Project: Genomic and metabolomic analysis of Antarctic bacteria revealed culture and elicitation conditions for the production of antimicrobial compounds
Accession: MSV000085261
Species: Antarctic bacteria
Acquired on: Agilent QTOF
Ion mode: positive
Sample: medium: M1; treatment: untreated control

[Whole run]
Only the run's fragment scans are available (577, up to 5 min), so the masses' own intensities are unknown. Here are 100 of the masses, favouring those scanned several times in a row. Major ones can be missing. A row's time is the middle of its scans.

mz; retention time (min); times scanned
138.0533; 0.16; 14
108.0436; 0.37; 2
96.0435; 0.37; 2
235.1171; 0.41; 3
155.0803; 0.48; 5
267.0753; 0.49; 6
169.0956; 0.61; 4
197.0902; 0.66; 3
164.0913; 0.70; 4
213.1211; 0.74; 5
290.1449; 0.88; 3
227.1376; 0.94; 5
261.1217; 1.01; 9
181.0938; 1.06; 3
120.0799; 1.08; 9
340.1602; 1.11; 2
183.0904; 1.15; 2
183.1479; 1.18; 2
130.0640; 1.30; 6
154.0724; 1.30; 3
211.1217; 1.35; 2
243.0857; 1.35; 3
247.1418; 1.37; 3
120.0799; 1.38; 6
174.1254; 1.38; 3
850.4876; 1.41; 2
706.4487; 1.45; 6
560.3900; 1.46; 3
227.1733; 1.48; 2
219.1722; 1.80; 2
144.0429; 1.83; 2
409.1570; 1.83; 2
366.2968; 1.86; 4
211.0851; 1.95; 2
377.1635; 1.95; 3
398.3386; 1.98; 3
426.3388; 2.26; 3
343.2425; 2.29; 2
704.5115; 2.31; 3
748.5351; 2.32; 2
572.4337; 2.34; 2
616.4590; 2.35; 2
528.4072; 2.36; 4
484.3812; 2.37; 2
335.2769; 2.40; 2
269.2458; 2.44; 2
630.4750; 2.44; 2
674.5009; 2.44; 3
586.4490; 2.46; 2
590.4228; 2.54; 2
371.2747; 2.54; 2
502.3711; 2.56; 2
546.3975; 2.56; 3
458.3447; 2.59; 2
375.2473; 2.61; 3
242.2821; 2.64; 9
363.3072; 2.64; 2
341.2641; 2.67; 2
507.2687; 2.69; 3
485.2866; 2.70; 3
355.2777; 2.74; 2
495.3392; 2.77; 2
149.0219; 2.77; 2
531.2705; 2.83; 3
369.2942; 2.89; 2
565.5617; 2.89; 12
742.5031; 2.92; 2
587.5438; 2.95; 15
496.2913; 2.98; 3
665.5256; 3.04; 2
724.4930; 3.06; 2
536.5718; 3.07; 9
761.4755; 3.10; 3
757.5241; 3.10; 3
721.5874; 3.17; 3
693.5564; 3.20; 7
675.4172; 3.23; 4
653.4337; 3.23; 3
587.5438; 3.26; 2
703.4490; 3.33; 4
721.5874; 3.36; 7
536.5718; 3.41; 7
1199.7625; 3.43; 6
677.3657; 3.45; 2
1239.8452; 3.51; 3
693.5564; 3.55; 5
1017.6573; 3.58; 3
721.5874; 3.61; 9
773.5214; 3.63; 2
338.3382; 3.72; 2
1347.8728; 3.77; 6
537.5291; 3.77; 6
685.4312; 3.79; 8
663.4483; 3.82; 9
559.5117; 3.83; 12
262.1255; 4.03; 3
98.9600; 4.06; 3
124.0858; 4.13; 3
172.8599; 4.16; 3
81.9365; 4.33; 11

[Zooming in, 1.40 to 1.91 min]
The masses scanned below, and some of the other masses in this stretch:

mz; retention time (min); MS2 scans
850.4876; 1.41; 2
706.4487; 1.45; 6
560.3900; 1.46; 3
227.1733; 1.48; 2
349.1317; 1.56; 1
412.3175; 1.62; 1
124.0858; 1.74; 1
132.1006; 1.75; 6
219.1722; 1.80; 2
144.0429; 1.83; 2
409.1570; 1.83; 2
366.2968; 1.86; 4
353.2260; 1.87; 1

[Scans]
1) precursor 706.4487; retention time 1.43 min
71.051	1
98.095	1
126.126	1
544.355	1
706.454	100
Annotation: [M+H]+ of C39H63NO10; a weak lead is beta-Chaconine, CC1CCC2C(C)C3C(CC4C5CC=C6CC(OC7OC(CO)C(O)C(O)C7OC7OC(C)C(O)C(O)C7O)CCC6(C)C5CCC43C)N2C1 or something close to it. Estimated probability 0.51.
Peak formulas, by exact mass:
- 98.095 = C6H12N+
- 706.454 = C39H64NO10+ precursor

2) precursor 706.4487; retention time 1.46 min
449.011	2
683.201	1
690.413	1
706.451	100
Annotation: Best ion formula, uncertain: C39H64NO10+. A better scan would help confirm this.

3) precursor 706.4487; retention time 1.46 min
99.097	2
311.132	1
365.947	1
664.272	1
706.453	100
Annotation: Best ion formula, uncertain: C39H64NO10+. A better scan would help confirm this.

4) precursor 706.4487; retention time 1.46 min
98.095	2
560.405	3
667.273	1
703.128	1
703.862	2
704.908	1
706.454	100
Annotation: Best ion formula, uncertain: C39H64NO10+. A better scan would help confirm this. Estimated probability 0.69.
Ranked candidates for C39H63NO10 [M+H]+:
- beta-Chaconine, CC1CCC2C(C)C3C(CC4C5CC=C6CC(OC7OC(CO)C(O)C(O)C7OC7OC(C)C(O)C(O)C7O)CCC6(C)C5CCC43C)N2C1, p=26%
- beta2-Chaconine, CC1CCC2C(C)C3C(CC4C5CC=C6CC(OC7OC(CO)C(OC8OC(C)C(O)C(O)C8O)C(O)C7O)CCC6(C)C5CCC43C)N2C1, p=9%
- not listed, p=65%
Peak formulas, by exact mass:
- 98.095 = C6H12N+
- 560.405 = C37H54NO3+
- 706.454 = C39H64NO10+ precursor

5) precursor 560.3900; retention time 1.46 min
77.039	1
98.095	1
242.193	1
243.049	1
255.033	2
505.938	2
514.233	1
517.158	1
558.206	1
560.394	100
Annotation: Best ion formula, uncertain: C33H54NO6+. A better scan would help confirm this.

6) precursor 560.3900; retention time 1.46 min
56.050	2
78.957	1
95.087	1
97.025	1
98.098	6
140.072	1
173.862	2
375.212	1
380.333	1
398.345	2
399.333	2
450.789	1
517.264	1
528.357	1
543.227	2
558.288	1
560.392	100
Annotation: Best ion formula, uncertain: C33H54NO6+.

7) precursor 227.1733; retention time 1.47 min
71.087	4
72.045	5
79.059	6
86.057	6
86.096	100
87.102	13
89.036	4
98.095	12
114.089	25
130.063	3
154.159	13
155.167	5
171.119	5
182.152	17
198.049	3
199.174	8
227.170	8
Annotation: Composition C12H23N2O2+; not identified further. A better scan would help confirm this. Estimated probability 0.90.
Ranked candidates:
- Leucylleucine, CC(C)CC(N)C(=O)NC(CC(C)C)C(=O)O as [M+H-H2O]+, p=21%
- Cyclo(L-leucyl-leucyl), CC(C)CC1NC(=O)C(CC(C)C)NC1=O as [M+H]+, p=5%
- Cyclo-(Leu-Ile), CCC(C)C1N=C(O)C(CC(C)C)N=C1O as [M+H]+, p=5%
- not listed, p=69%
Peak formulas, by exact mass:
- 72.045 = C3H6NO+
- 86.096 = C5H12N+
- 98.095 = C6H12N+
- 154.159 = C10H20N+ (loss of C2H3NO2)
- 182.152 = C11H20NO+ (loss of CH3NO)

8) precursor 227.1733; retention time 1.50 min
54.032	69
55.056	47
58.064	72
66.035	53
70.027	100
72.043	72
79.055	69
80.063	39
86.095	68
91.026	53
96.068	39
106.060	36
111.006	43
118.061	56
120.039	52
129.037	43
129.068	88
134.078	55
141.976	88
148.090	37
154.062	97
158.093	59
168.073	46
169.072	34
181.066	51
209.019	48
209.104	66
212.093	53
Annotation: Best ion formula, uncertain: C12H23N2O2+. A better scan would help confirm this. Much of the strong signal is not assigned to this ion.

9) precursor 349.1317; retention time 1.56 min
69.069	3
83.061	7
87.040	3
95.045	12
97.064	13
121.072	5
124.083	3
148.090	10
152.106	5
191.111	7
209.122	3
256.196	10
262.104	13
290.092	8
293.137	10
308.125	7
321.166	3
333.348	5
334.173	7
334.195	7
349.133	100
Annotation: Low-mass fragments fit 83.061 C4H7N2+, 69.069 C5H9+.

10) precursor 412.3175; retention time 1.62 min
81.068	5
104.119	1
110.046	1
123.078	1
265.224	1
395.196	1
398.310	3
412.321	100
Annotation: Composition C27H42NO2+; not identified further. A better scan would help confirm this.

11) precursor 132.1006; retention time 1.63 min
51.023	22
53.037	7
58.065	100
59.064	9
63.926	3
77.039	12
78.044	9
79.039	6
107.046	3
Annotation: Composition C6H14NO2+; not identified further. A better scan would help confirm this. Estimated probability 0.98.
Peak formulas, by exact mass:
- 51.023 = C4H3+
- 53.037 = C4H5+
- 58.065 = C3H8N+ (loss of C3H6O2)

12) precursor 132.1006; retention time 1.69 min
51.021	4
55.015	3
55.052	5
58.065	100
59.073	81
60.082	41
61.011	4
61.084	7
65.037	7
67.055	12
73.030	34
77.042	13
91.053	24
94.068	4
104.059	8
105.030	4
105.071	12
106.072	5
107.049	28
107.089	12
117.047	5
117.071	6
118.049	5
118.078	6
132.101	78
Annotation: Composition C6H14NO2+; not identified further. A better scan would help confirm this. Estimated probability 0.98.
Ranked candidates:
- (2-hydroxy-3-oxopropyl)-trimethylazanium, C[N+](C)(C)CC(O)C=O as [M]+, p=17%
- Beta-alanine betaine, C[N+](C)(C)CCC(=O)[O-] as [M+H]+, p=13%
- not listed, p=70%
Peak formulas, by exact mass:
- 58.065 = C3H8N+ (loss of C3H6O2)
- 60.082 = C3H10N+ (loss of C3H4O2)
- 65.037 = C5H5+
- 67.055 = C5H7+
- 73.030 = C3H5O2+ (loss of C3H9N)
- 132.101 = C6H14NO2+ precursor

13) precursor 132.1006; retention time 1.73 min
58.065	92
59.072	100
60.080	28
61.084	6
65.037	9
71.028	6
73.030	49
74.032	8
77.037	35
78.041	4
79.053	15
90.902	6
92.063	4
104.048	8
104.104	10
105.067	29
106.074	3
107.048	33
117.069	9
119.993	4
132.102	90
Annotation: Composition C6H14NO2+; not identified further. A better scan would help confirm this. Estimated probability 0.98.
Ranked candidates:
- (2-hydroxy-3-oxopropyl)-trimethylazanium, C[N+](C)(C)CC(O)C=O as [M]+, p=17%
- Beta-alanine betaine, C[N+](C)(C)CCC(=O)[O-] as [M+H]+, p=13%
- not listed, p=70%
Peak formulas, by exact mass:
- 58.065 = C3H8N+ (loss of C3H6O2)
- 60.080 = C3H10N+ (loss of C3H4O2)
- 73.030 = C3H5O2+ (loss of C3H9N)
- 79.053 = C6H7+ (loss of 2 H2O + NH3)
- 132.102 = C6H14NO2+ precursor

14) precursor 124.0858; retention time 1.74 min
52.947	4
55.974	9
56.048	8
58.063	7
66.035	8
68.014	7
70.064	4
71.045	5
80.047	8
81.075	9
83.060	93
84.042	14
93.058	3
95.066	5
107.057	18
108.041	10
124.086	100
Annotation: Composition C6H10N3+; not identified further. A better scan would help confirm this. Estimated probability 0.96.
Peak formulas, by exact mass:
- 56.048 = C3H6N+ (loss of C3H4N2)
- 66.035 = C4H4N+ (loss of C2H6N2)
- 70.064 = C4H8N+ (loss of C2H2N2)
- 83.060 = C4H7N2+ (loss of C2H3N)
- 124.086 = C6H10N3+ precursor

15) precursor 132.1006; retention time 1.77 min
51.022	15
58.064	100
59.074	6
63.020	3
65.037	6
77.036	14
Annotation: Ion C6H14NO2+, likely [M+H]+ of C6H13NO2; structure open. Estimated probability 0.74.
Ranked candidates:
- Alanine betaine, CC(C(=O)[O-])[N+](C)(C)C as [M+H]+, p=29%
- (2-methoxy-2-oxoethyl)-trimethylazanium, COC(=O)C[N+](C)(C)C as [M]+, p=7%
- Beta-alanine betaine, C[N+](C)(C)CCC(=O)[O-] as [M+H]+, p=4%
- (3-hydroxy-2-oxopropyl)-trimethylazanium, C[N+](C)(C)CC(=O)CO as [M]+, p=4%
- not listed, p=56%
Peak formulas, by exact mass:
- 51.022 = C4H3+
- 58.064 = C3H8N+ (loss of C3H6O2)
- 65.037 = C5H5+

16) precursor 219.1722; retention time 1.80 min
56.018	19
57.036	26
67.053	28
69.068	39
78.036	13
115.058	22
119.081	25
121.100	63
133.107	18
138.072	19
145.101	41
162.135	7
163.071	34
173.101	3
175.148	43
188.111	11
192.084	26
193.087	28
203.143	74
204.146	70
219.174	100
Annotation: Composition C15H23O+; not identified further. A better scan would help confirm this. Much of the strong signal is not assigned to this ion.

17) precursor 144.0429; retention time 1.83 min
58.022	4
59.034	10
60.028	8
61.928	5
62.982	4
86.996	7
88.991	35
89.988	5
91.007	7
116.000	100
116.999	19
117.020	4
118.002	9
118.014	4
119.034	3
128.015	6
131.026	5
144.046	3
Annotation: Best ion formula, uncertain: C9H6NO+. A better scan would help confirm this. Much of the strong signal is not assigned to this ion.

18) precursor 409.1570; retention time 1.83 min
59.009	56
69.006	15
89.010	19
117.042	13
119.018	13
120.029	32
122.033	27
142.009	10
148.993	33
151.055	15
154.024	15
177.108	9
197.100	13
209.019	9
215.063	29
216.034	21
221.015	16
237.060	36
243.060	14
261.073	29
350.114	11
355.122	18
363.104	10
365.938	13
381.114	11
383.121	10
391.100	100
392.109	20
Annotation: Best ion formula, uncertain: C22H26NaO6+. A better scan would help confirm this. Much of the strong signal is not assigned to this ion.

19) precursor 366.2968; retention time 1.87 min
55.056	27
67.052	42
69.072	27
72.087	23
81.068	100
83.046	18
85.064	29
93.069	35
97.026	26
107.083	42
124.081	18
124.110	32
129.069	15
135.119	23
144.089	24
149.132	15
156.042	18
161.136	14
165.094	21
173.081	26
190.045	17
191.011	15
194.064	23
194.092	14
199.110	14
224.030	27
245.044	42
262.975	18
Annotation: Best ion formula, uncertain: C22H40NO3+. Much of the strong signal is not assigned to this ion.

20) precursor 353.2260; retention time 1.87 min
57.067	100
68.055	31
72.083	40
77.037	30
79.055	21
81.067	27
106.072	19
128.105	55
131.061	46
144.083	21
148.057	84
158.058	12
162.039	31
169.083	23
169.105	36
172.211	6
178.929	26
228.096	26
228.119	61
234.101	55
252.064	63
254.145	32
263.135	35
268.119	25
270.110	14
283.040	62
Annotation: Best ion formula, uncertain: C18H34NaO5+. A better scan would help confirm this. Much of the strong signal is not assigned to this ion.

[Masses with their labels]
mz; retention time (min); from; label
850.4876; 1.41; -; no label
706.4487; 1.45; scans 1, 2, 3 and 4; tentatively beta-Chaconine or an isomer, C39H63NO10 [M+H]+
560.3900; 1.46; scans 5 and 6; tentatively C33H54NO6+
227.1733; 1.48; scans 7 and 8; probably C12H23N2O2+
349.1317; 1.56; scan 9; no label
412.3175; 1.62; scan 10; probably C27H42NO2+
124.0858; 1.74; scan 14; probably C6H10N3+
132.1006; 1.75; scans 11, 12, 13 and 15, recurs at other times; probably C6H13NO2 [M+H]+ (perhaps background, or a peak's tail)
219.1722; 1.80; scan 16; probably C15H23O+ (the spectrum may be mixed)
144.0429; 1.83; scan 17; tentatively C9H6NO+ (the spectrum may be mixed)
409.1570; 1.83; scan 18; tentatively C22H26NaO6+ (the spectrum may be mixed)
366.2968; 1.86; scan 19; tentatively C22H40NO3+ (the spectrum may be mixed)
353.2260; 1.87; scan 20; tentatively C18H34NaO5+ (the spectrum may be mixed)